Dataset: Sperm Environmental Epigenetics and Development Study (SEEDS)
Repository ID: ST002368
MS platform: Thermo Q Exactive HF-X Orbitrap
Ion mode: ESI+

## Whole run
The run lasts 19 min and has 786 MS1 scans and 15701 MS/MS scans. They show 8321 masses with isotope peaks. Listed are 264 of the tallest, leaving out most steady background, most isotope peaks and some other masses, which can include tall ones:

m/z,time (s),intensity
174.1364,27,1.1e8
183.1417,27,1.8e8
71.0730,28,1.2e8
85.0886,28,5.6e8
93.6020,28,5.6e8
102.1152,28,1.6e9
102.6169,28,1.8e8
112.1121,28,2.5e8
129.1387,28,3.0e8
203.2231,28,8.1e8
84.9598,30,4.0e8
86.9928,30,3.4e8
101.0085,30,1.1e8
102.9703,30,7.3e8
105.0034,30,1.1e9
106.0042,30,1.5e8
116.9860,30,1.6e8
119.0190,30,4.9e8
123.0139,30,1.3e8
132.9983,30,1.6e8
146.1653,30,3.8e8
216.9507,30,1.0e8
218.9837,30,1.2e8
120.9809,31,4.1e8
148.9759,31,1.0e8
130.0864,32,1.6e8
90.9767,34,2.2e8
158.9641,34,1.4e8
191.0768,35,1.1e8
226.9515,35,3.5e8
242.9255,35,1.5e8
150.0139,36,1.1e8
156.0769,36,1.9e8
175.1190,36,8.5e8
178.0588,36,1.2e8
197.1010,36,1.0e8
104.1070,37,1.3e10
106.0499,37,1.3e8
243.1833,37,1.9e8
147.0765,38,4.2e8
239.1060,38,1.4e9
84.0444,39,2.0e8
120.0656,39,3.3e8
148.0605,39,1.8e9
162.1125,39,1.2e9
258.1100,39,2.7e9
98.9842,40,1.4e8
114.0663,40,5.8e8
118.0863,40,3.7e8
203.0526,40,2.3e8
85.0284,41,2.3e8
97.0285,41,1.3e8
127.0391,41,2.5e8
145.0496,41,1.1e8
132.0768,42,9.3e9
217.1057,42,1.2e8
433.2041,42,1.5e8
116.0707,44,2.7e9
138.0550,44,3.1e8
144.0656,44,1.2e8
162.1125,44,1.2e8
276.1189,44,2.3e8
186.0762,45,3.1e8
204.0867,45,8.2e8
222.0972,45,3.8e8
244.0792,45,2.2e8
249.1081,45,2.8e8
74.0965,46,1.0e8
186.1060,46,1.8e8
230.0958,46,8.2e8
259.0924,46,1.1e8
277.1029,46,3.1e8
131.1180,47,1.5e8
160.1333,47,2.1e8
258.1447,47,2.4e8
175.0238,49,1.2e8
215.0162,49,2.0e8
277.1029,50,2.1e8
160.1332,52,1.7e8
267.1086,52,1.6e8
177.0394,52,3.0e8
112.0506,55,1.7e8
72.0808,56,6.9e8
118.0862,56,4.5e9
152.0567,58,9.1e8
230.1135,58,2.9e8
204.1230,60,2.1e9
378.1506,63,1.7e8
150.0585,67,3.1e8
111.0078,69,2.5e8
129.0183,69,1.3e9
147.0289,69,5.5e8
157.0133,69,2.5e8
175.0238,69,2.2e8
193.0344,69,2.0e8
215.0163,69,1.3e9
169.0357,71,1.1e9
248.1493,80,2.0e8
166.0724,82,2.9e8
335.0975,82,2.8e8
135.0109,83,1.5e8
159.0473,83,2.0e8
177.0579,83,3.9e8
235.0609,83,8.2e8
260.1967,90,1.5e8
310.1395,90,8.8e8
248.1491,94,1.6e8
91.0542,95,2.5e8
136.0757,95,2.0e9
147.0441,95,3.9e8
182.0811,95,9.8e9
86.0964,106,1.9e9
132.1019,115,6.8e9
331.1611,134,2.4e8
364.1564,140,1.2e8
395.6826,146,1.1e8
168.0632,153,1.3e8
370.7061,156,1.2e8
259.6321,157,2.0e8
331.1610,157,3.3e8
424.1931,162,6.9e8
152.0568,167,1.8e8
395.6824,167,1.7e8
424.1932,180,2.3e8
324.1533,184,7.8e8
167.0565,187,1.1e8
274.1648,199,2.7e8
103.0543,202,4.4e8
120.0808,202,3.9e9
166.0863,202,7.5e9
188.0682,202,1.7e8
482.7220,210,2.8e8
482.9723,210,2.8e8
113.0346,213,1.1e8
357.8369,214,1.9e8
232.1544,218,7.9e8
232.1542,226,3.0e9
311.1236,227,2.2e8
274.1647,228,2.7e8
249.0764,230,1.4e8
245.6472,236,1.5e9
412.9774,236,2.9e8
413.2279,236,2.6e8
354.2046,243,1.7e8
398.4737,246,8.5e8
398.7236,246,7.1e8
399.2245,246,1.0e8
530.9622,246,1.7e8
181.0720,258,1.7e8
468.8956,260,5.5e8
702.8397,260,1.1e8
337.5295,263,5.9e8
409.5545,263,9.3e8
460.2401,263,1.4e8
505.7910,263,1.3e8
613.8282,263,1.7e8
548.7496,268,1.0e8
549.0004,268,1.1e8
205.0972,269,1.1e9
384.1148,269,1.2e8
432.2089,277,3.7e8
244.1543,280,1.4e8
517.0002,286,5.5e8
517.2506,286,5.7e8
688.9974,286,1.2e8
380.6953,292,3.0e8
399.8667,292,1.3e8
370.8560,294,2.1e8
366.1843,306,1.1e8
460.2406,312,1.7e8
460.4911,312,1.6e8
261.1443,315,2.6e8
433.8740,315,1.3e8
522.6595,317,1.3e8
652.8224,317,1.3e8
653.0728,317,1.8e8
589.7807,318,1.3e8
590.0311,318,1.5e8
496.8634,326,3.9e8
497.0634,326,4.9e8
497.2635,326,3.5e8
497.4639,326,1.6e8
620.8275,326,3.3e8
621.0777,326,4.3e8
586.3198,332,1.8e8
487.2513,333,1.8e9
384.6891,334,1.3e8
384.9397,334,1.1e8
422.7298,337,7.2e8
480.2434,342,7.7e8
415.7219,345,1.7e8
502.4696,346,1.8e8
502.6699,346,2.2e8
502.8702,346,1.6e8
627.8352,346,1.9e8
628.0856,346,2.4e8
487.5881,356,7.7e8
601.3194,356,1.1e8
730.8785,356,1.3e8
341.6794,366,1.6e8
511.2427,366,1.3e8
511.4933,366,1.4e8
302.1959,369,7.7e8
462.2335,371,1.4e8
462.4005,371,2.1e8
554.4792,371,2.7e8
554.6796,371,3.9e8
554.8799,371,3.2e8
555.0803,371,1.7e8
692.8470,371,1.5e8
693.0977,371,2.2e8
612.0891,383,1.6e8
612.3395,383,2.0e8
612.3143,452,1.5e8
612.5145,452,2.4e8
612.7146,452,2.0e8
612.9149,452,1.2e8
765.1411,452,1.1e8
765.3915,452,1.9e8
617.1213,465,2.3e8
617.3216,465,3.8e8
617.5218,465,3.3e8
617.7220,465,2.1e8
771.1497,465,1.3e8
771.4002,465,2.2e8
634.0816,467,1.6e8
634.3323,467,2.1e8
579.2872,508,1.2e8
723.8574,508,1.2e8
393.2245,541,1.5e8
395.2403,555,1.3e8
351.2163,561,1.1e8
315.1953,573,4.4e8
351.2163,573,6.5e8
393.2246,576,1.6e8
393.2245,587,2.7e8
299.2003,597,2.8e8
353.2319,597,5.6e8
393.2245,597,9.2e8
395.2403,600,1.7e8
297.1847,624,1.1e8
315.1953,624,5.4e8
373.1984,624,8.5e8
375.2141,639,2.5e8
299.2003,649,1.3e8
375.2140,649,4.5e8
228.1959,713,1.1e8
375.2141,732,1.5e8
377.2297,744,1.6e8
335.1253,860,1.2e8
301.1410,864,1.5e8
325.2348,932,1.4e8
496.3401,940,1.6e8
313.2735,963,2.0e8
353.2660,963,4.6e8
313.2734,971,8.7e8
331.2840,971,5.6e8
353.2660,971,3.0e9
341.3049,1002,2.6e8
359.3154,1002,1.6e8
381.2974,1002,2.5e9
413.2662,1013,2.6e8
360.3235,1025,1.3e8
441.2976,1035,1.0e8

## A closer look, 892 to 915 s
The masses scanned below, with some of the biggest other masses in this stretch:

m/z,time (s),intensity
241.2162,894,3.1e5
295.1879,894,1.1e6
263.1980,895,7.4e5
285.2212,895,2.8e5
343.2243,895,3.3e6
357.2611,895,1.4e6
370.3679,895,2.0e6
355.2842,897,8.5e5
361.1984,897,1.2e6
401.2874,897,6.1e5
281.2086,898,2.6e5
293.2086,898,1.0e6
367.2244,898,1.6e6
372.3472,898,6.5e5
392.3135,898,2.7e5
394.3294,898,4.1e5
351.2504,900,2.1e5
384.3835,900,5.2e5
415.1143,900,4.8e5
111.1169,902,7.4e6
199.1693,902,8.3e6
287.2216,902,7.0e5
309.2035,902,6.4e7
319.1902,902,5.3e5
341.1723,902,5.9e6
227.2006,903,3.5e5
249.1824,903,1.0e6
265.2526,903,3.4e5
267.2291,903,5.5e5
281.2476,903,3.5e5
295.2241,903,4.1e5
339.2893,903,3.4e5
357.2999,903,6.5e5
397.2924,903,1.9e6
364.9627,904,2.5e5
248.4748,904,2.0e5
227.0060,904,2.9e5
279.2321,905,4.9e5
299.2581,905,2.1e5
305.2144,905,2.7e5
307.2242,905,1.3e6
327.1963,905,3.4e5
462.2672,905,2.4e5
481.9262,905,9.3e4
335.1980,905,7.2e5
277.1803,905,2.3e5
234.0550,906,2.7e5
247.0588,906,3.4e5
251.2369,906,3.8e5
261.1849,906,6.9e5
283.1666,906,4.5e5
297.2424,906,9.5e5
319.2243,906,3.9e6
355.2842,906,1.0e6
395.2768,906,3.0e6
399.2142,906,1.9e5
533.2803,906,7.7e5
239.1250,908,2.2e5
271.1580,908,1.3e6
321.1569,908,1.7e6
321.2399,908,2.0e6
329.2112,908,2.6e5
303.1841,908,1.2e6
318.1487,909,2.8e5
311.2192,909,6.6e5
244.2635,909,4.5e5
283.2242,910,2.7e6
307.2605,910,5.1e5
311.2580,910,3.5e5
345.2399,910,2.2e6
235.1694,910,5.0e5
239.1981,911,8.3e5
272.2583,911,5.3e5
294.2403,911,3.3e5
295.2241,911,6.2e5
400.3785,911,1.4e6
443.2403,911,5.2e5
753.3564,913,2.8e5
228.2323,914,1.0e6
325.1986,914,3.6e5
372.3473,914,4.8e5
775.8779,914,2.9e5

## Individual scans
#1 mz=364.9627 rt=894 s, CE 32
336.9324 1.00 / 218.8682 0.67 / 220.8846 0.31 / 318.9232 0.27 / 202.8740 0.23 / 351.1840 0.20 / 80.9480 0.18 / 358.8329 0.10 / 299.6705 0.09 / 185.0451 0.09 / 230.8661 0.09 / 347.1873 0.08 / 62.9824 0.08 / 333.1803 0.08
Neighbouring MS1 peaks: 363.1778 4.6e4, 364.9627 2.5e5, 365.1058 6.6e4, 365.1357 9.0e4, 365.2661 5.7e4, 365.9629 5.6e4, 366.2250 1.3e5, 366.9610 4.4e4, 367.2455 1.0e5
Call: Likely inorganic or metal-containing ion.

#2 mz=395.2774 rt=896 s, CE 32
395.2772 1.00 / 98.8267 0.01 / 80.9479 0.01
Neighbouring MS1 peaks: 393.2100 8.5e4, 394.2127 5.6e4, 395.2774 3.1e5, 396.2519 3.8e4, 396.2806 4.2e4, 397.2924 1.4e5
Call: Best ion formula, uncertain: C21H40NaO5+. This ion alone may not settle the call.

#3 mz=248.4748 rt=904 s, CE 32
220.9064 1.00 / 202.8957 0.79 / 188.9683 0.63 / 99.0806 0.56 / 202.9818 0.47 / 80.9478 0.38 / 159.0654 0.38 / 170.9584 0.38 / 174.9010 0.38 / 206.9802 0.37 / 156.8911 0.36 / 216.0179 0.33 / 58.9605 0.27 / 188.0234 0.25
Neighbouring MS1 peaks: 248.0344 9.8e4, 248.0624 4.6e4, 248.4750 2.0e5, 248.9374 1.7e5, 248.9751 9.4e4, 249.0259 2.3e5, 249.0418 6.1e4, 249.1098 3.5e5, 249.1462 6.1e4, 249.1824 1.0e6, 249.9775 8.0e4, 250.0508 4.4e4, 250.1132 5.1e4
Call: No confident formula. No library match. The spectrum may be mixed.

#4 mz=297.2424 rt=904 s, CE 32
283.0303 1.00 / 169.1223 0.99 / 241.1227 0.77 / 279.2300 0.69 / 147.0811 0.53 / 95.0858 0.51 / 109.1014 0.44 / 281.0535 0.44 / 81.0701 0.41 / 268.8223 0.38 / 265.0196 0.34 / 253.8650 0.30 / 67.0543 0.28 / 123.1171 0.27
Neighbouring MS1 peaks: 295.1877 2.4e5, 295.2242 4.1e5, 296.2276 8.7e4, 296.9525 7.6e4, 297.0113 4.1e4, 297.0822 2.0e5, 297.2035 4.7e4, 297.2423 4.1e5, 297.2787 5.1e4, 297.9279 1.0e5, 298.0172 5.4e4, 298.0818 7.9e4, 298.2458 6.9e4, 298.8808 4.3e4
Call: Ion C18H33O3+, likely [M+H]+ of C18H32O3; structure open. The spectrum may be mixed.

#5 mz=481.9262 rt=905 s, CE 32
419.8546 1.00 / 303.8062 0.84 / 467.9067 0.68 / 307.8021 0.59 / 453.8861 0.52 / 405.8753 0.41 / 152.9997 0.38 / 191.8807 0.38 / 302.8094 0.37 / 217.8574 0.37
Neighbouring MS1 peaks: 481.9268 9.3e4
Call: Likely inorganic or metal-containing ion.

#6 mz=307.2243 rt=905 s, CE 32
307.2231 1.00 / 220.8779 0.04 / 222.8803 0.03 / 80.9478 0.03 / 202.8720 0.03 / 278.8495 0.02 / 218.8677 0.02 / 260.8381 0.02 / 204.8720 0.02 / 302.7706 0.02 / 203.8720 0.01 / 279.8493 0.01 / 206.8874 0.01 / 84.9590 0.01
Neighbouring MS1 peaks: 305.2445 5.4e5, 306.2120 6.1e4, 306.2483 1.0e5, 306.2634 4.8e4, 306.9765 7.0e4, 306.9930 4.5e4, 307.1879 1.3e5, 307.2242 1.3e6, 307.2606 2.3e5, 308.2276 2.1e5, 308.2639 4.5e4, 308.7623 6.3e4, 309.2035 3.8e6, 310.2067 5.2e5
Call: Best ion formula, uncertain: C17H32NaO3+. This ion alone may not settle the call.

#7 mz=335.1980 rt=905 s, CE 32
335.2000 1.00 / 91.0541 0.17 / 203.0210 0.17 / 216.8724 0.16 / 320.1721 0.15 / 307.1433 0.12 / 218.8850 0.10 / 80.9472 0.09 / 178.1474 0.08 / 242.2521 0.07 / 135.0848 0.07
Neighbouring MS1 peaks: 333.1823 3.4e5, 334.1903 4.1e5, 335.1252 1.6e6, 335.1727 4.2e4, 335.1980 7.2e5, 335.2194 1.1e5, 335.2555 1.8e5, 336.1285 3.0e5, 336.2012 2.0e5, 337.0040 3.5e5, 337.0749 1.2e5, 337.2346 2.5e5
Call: The ion is C21H28NaO2+. This scan alone may not settle the call. The spectrum may be mixed.

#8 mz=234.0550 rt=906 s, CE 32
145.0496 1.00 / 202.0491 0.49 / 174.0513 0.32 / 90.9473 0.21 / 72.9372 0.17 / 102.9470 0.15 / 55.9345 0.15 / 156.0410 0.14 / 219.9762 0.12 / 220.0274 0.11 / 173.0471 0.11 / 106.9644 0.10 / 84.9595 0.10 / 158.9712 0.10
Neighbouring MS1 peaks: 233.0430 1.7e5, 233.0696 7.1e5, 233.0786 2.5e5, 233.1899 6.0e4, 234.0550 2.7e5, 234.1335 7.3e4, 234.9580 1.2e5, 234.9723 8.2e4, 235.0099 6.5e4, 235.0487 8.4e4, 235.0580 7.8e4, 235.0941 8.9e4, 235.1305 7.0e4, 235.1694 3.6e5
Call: Fragments with one fitting formula: 145.0496 C6H9O4+. No confident formula. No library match.

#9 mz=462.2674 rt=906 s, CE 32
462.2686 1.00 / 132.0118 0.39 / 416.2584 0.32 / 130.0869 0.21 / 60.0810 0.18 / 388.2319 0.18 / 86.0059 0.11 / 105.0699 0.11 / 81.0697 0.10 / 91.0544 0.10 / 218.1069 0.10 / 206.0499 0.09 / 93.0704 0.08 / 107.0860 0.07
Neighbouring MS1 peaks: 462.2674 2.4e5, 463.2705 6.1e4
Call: Best ion formula, uncertain: C26H40NO4S+. This spectrum alone may not be enough to confirm it.
Peak formulas, by exact mass:
  m/z 462.2686 precursor
  m/z 388.2319 C23H34NO2S+ loss of C3H6O2
  m/z 132.0118 C4H6NO2S+
  m/z 130.0869 C6H12NO2+
  m/z 107.0860 C8H11+
  m/z 105.0699 C8H9+
  m/z 93.0704 C7H9+
  m/z 91.0544 C7H7+
  m/z 86.0059 C3H4NS+
  m/z 81.0697 C6H9+
  m/z 60.0810 C3H10N+

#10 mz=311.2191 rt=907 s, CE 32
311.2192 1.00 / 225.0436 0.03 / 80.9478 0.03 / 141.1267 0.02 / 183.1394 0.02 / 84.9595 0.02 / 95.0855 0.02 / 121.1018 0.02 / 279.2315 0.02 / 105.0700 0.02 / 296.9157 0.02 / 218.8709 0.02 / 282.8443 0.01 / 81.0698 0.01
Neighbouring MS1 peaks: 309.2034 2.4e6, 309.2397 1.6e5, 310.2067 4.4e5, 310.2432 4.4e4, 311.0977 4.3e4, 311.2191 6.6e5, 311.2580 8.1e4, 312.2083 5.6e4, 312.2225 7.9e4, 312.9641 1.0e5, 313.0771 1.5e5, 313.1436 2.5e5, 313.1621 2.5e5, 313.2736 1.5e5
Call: Best ion formula, uncertain: C16H32NaO4+. This scan alone may not settle the call.

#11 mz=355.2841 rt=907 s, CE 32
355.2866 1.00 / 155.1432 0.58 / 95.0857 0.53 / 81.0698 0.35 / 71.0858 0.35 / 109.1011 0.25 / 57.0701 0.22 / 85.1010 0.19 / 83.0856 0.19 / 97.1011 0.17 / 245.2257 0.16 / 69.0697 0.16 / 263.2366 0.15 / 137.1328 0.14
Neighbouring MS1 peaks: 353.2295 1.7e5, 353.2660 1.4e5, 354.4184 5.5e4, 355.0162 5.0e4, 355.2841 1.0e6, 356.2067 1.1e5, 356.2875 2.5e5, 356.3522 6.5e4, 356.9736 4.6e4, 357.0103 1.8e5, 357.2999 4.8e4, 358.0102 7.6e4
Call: The ion is C21H39O4+.
Peak formulas, by exact mass:
  m/z 355.2866 precursor
  m/z 263.2366 C18H31O+ loss of C3H8O3
  m/z 245.2257 C18H29+
  m/z 155.1432 C10H19O+
  m/z 137.1328 C10H17+
  m/z 109.1011 C8H13+
  m/z 97.1011 C7H13+
  m/z 95.0857 C7H11+
  m/z 85.1010 C6H13+
  m/z 83.0856 C6H11+
  m/z 81.0698 C6H9+
  m/z 71.0858 C5H11+
  m/z 69.0697 C5H9+
  m/z 57.0701 C4H9+

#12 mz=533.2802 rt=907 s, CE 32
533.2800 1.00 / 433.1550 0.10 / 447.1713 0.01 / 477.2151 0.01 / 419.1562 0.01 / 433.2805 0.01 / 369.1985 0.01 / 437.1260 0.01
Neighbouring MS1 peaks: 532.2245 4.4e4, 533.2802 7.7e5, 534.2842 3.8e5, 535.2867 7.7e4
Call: Ranked ion formulas (unconfirmed): C26H47O7P2+ 0.18. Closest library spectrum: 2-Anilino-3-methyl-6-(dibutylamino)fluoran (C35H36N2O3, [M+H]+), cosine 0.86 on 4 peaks; too weak to name it.

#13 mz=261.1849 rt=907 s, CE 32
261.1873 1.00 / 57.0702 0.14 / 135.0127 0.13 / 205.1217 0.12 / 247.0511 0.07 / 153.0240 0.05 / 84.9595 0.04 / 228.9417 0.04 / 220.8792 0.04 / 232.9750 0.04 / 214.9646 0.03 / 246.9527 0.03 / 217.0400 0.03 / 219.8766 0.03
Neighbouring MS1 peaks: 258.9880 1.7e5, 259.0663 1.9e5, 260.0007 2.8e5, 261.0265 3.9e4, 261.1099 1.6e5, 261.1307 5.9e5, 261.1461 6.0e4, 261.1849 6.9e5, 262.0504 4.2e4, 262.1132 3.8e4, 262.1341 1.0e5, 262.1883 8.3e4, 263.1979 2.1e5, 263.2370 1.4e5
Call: The ion is C17H25O2+. This scan alone may not settle the call. The spectrum may be mixed.

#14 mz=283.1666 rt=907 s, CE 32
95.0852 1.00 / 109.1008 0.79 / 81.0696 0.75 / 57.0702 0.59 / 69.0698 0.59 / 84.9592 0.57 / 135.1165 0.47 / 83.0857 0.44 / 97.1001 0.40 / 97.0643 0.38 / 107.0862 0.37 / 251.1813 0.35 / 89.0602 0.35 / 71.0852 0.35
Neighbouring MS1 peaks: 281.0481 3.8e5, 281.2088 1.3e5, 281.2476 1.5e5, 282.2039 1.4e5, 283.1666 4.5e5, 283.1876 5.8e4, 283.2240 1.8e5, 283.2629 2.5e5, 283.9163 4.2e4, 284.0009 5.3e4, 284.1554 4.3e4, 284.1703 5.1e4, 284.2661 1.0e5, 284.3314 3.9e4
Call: The ion is C17H24NaO2+. This ion alone may not settle the call.
Peak formulas, by exact mass:
  m/z 135.1165 C10H15+
  m/z 109.1008 C8H13+
  m/z 107.0862 C8H11+
  m/z 97.0643 C6H9O+
  m/z 95.0852 C7H11+
  m/z 83.0857 C6H11+
  m/z 81.0696 C6H9+
  m/z 71.0852 C5H11+
  m/z 69.0698 C5H9+
  m/z 57.0702 C4H9+

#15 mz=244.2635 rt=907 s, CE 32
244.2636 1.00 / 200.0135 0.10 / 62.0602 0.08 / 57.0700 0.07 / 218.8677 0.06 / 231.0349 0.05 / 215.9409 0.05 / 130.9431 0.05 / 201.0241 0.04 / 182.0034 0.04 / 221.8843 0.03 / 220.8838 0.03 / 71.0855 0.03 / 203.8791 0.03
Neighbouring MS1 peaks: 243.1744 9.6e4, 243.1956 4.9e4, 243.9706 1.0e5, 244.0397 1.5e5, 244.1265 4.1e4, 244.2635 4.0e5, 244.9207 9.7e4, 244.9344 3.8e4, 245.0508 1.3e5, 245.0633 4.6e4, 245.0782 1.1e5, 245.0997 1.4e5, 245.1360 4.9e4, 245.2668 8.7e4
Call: Ion C15H34NO+, likely [M+H]+ of C15H33NO; structure open. The spectrum may be mixed.

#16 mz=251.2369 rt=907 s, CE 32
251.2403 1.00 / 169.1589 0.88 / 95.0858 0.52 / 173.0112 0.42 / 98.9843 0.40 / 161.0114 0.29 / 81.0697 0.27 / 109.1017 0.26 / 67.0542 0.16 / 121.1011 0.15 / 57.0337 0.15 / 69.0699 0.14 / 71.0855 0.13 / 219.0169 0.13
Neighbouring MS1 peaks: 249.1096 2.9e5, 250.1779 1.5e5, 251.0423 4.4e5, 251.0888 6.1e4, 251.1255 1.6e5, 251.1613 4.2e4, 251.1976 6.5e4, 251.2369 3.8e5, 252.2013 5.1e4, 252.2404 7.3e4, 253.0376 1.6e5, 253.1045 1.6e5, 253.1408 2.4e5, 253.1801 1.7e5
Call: Fragments with one fitting formula: 169.1589 C11H21O+, 121.1011 C9H13+, 109.1017 C8H13+, 95.0858 C7H11+, 81.0697 C6H9+, 71.0855 C5H11+, 69.0699 C5H9+, 67.0542 C5H7+, 57.0337 C3H5O+. No confident formula. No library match. The spectrum may be mixed.

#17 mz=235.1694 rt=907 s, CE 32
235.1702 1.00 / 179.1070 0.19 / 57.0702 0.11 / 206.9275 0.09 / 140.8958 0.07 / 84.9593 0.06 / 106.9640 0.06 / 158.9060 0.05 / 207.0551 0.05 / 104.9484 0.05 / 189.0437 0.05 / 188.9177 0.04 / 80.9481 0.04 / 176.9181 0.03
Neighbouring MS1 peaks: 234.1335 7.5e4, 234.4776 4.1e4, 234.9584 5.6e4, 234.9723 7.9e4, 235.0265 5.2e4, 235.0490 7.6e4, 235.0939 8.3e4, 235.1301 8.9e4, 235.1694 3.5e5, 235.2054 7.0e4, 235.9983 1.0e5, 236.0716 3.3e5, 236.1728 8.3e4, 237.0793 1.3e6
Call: The ion is C15H23O2+. The spectrum may be mixed.

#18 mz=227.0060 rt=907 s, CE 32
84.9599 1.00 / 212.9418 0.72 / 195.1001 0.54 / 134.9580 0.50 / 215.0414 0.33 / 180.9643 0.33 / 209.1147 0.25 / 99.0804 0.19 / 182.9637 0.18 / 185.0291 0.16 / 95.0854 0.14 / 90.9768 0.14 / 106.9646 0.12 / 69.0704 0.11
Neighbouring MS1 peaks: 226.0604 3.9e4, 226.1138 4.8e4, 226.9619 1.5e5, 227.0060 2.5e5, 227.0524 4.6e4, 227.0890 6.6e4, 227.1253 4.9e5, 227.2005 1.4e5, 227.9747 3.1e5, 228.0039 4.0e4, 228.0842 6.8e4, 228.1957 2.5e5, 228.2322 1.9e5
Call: Losses from the precursor: C2H6O to 180.9643. No confident formula. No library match. The spectrum may be mixed.

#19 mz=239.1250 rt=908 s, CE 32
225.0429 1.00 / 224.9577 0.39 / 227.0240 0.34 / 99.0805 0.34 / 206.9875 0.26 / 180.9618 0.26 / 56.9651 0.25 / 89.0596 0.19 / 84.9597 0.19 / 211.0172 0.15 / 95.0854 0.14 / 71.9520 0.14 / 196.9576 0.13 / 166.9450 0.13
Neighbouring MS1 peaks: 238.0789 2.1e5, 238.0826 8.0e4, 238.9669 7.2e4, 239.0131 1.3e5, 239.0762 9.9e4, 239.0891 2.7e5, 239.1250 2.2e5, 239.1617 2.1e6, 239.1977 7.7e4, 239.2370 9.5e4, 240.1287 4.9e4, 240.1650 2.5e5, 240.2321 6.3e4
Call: Likely metal adduct ion. The spectrum may be mixed.

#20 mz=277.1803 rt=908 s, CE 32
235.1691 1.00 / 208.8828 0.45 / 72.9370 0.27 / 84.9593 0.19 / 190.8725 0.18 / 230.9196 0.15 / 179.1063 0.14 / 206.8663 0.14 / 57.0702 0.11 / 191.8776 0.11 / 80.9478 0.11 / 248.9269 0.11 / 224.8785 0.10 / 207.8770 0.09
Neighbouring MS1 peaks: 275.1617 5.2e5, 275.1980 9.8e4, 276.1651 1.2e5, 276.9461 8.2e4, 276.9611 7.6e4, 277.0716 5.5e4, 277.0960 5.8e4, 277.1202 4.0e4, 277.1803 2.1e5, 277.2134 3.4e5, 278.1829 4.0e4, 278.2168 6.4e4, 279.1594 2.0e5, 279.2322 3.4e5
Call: Best ion formula, uncertain: C17H25O3+. The spectrum may be mixed.

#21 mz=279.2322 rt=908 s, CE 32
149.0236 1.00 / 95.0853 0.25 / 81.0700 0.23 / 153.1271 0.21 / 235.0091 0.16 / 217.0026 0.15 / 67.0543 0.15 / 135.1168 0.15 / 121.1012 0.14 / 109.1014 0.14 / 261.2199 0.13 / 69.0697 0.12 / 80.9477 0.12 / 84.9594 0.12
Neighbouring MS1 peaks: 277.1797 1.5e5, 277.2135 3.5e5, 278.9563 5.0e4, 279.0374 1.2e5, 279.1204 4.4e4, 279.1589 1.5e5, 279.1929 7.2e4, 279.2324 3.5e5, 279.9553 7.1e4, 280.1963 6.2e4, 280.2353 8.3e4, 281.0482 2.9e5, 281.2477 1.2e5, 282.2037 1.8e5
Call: Fragments with one fitting formula: 153.1271 C10H17O+, 135.1168 C10H15+, 121.1012 C9H13+, 109.1014 C8H13+, 95.0853 C7H11+, 81.0700 C6H9+, 69.0697 C5H9+, 67.0543 C5H7+. No confident formula. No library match. The spectrum may be mixed.

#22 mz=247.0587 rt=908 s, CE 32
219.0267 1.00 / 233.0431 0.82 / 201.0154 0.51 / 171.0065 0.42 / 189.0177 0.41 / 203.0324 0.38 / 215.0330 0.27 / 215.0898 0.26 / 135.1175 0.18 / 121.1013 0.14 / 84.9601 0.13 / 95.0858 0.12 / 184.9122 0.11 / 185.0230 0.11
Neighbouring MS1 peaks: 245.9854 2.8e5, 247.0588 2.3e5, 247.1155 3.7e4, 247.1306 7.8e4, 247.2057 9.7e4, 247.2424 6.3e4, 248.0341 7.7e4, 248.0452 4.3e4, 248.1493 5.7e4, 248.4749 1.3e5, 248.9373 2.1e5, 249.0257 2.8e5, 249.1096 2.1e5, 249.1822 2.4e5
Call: Losses from the precursor: C2H4 to 219.0267. Fragments with one fitting formula: 95.0858 C7H11+. No confident formula. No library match. The spectrum may be mixed.

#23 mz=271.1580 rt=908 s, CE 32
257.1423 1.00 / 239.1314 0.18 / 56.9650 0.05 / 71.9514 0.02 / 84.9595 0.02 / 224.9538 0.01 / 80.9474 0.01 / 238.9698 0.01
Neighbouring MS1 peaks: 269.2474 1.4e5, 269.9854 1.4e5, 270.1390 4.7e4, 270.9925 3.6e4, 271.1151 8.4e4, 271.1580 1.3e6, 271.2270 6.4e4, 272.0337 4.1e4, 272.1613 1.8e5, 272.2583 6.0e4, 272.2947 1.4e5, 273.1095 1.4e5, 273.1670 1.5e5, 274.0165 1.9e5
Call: Reads as calcium adduct ion (CaC13H27O3+).

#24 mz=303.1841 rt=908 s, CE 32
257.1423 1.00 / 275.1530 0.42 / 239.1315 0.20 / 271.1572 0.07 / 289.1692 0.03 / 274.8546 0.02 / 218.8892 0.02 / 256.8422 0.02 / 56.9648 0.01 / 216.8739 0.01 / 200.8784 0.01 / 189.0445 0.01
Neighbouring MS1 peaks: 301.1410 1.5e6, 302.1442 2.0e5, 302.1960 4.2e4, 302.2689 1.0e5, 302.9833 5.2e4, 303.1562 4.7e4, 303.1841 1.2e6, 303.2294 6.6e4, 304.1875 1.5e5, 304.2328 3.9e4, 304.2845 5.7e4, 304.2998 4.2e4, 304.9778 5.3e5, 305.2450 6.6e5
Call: Likely metal adduct ion.

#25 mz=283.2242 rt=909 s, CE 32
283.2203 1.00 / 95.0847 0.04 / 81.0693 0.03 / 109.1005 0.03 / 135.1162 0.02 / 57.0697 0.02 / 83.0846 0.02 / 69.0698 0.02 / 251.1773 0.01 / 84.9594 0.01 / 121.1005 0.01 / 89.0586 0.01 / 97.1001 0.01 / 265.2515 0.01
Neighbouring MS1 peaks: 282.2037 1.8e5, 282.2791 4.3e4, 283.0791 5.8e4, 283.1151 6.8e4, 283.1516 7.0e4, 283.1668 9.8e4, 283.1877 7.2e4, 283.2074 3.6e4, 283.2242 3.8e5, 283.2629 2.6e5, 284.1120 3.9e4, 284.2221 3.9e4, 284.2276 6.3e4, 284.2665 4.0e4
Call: Fragments with one fitting formula: 69.0698 C5H9+, 57.0697 C4H9+. No confident formula. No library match. The spectrum may be mixed.

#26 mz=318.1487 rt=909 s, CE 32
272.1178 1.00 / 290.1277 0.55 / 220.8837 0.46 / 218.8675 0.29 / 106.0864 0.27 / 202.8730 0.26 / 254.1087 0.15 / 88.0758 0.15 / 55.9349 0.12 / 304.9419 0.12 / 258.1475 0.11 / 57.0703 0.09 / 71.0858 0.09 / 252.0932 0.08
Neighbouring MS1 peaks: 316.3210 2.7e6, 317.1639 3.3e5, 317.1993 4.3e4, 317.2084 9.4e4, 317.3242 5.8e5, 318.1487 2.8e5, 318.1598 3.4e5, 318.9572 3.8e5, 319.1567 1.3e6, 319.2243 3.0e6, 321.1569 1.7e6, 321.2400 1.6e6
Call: Fragments with one fitting formula: 106.0864 C4H12NO2+, 88.0758 C4H10NO+, 71.0858 C5H11+, 57.0703 C4H9+. No confident formula. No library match. The spectrum may be mixed.

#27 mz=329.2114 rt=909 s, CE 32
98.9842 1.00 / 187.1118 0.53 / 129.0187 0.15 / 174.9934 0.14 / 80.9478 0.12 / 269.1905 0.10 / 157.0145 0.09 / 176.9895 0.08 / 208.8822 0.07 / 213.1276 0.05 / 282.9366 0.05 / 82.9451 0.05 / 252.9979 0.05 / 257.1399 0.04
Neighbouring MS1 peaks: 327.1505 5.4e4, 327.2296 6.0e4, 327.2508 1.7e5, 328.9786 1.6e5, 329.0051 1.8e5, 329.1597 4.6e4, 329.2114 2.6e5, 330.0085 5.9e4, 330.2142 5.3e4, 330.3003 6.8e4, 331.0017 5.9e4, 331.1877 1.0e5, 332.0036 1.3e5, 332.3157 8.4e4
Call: Ion C21H29O3+, likely [M+H]+ of C21H28O3; structure open. Some main peaks are unassigned, so the spectrum may be mixed. The spectrum may be mixed.

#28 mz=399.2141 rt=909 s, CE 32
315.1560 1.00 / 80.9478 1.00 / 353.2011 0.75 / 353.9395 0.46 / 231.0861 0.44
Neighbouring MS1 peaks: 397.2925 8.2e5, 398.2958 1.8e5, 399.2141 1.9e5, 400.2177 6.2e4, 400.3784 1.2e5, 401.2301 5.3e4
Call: Best ion formula, uncertain: C22H32NaO5+.

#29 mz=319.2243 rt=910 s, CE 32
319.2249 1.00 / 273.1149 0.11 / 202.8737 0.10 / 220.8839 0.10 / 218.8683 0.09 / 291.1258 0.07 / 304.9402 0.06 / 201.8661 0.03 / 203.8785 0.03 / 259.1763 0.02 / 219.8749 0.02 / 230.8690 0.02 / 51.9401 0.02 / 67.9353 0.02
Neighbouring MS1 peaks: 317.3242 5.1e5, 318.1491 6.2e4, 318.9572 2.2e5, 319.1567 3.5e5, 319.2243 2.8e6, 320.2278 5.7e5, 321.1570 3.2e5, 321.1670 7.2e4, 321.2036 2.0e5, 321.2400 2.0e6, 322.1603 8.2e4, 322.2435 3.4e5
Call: Appears at about the same time as scan 4, and the two masses fit one molecule, C18H32O3, as [M+H]+ there and [M+Na]+ here. That would make the ion C18H32NaO3+.

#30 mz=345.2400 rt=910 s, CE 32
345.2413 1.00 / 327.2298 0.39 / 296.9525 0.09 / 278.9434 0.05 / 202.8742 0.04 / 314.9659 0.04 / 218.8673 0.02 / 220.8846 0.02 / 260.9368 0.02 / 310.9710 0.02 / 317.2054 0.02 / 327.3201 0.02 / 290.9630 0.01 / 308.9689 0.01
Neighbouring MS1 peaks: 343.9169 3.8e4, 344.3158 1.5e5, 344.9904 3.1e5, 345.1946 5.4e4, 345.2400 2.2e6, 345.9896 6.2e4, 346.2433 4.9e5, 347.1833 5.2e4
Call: Losses from the precursor: H2O to 327.2298. No confident formula. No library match.

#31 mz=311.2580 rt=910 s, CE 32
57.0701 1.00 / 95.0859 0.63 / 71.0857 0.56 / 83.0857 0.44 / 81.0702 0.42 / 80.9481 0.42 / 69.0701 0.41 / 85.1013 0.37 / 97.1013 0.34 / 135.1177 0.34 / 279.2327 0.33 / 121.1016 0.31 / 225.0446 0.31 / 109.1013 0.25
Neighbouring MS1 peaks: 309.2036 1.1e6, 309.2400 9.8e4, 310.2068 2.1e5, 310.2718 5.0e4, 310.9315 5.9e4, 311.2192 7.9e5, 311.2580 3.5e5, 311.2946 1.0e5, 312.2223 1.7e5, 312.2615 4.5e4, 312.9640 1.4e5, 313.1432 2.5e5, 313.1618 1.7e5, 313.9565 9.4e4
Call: The ion is C19H35O3+.
Peak formulas, by exact mass:
  m/z 279.2327 C18H31O2+ loss of CH4O
  m/z 135.1177 C10H15+
  m/z 121.1016 C9H13+
  m/z 109.1013 C8H13+
  m/z 97.1013 C7H13+
  m/z 95.0859 C7H11+
  m/z 85.1013 C6H13+
  m/z 83.0857 C6H11+
  m/z 81.0702 C6H9+
  m/z 71.0857 C5H11+
  m/z 69.0701 C5H9+
  m/z 57.0701 C4H9+

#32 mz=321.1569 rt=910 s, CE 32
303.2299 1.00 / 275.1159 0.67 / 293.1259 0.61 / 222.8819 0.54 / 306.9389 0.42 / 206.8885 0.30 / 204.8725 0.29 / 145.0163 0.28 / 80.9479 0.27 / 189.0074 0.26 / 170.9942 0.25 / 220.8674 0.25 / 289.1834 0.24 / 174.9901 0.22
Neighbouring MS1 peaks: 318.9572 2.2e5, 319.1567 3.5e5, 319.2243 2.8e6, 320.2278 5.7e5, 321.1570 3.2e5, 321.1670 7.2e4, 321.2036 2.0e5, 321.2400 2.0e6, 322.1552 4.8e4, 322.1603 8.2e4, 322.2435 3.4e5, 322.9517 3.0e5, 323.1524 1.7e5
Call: Losses from the precursor: C2H4 to 293.1259, C2H6O to 275.1159. No confident formula. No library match. The spectrum may be mixed.

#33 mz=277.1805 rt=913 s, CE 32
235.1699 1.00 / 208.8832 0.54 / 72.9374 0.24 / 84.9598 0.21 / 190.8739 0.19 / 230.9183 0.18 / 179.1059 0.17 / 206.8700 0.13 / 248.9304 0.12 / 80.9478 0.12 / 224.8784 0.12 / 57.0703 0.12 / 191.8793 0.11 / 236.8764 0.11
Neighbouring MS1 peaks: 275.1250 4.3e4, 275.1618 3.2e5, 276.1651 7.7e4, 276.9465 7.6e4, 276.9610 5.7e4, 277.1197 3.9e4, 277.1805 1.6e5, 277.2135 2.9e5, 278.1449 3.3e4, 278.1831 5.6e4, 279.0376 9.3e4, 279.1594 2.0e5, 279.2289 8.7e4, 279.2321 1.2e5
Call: Best ion formula, uncertain: C17H25O3+. This scan alone may not settle the call. The spectrum may be mixed.

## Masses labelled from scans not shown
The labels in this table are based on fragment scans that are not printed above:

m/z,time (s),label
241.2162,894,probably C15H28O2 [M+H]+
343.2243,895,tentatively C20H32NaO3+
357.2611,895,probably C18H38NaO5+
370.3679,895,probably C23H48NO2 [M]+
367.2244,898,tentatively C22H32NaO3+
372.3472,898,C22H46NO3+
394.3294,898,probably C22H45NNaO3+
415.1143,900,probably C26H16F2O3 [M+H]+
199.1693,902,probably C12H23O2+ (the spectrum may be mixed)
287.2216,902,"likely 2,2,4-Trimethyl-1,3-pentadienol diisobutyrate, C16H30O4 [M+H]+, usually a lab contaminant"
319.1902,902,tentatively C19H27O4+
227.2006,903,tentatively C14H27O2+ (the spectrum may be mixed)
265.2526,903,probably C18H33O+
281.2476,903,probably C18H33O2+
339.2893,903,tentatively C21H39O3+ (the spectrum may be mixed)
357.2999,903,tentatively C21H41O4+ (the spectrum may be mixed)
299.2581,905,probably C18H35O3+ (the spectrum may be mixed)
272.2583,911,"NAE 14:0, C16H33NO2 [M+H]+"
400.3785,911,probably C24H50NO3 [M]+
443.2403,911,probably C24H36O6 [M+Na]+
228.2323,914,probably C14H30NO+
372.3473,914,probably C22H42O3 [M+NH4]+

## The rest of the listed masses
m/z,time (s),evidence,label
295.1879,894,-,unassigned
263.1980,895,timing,probably [M+Na]+ of the molecule that gives 241.2162 (C15H28O2)
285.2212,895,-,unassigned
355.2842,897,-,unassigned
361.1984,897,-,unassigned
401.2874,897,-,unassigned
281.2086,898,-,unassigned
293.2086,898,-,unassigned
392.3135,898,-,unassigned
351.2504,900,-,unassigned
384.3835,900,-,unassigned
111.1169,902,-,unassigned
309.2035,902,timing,"probably [M+Na]+ of the molecule that gives 287.2216 (C16H30O4), usually a lab contaminant"
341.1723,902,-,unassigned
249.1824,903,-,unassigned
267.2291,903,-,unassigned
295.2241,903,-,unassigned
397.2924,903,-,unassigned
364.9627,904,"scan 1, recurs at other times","probably an inorganic or metal-containing ion (perhaps background, or a peak's tail)"
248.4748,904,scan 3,unassigned
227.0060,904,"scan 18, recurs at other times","unassigned (perhaps background, or a peak's tail)"
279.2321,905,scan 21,unassigned
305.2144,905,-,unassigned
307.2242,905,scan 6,tentatively C17H32NaO3+
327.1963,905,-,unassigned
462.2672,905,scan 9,tentatively C26H40NO4S+
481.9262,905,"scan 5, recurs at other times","probably an inorganic or metal-containing ion (perhaps background, or a peak's tail)"
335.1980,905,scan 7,probably C21H28NaO2+ (the spectrum may be mixed)
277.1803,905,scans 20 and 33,tentatively C17H25O3+ (the spectrum may be mixed)
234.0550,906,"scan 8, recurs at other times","unassigned (perhaps background, or a peak's tail)"
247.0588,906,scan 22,unassigned
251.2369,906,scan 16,unassigned
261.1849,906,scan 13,probably C17H25O2+ (the spectrum may be mixed)
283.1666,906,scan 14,probably C17H24NaO2+
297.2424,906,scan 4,probably C18H32O3 [M+H]+ (the spectrum may be mixed)
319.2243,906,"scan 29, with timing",probably [M+Na]+ of the molecule that gives 297.2424 (C18H32O3)
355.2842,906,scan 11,C21H39O4+
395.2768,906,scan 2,tentatively C21H40NaO5+
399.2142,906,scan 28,tentatively C22H32NaO5+
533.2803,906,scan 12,unassigned
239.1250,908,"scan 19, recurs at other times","probably a metal adduct ion (perhaps background, or a peak's tail)"
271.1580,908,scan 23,probably a calcium adduct ion
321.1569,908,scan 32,unassigned
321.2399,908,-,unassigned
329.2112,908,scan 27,probably C21H28O3 [M+H]+ (the spectrum may be mixed)
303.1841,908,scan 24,probably a metal adduct ion
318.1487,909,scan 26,unassigned
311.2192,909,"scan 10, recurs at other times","tentatively C16H32NaO4+ (perhaps background, or a peak's tail)"
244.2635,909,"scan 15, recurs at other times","probably C15H33NO [M+H]+ (the spectrum may be mixed) (perhaps background, or a peak's tail)"
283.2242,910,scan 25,unassigned
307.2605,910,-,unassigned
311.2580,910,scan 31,C19H35O3+
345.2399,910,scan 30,unassigned
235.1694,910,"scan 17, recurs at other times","probably C15H23O2+ (the spectrum may be mixed) (perhaps background, or a peak's tail)"
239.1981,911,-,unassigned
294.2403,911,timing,probably [M+Na]+ of the molecule that gives 272.2583 (NAE 14:0)
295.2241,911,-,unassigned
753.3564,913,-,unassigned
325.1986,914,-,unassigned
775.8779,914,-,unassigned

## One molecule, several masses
- At 894 s, 2 masses probably come from one molecule, C15H28O2: 241.2162 [M+H]+ and 263.1980 [M+Na]+.
- At 902 s, 2 masses probably come from one molecule, likely 2,2,4-Trimethyl-1,3-pentadienol diisobutyrate (C16H30O4), usually a lab contaminant: 287.2216 [M+H]+ and 309.2035 [M+Na]+.
- At 906 s, 2 masses probably come from one molecule, C18H32O3: 297.2424 [M+H]+ and 319.2243 [M+Na]+.
- At 911 s, 2 masses probably come from one molecule, NAE 14:0 (C16H33NO2): 272.2583 [M+H]+ and 294.2403 [M+Na]+.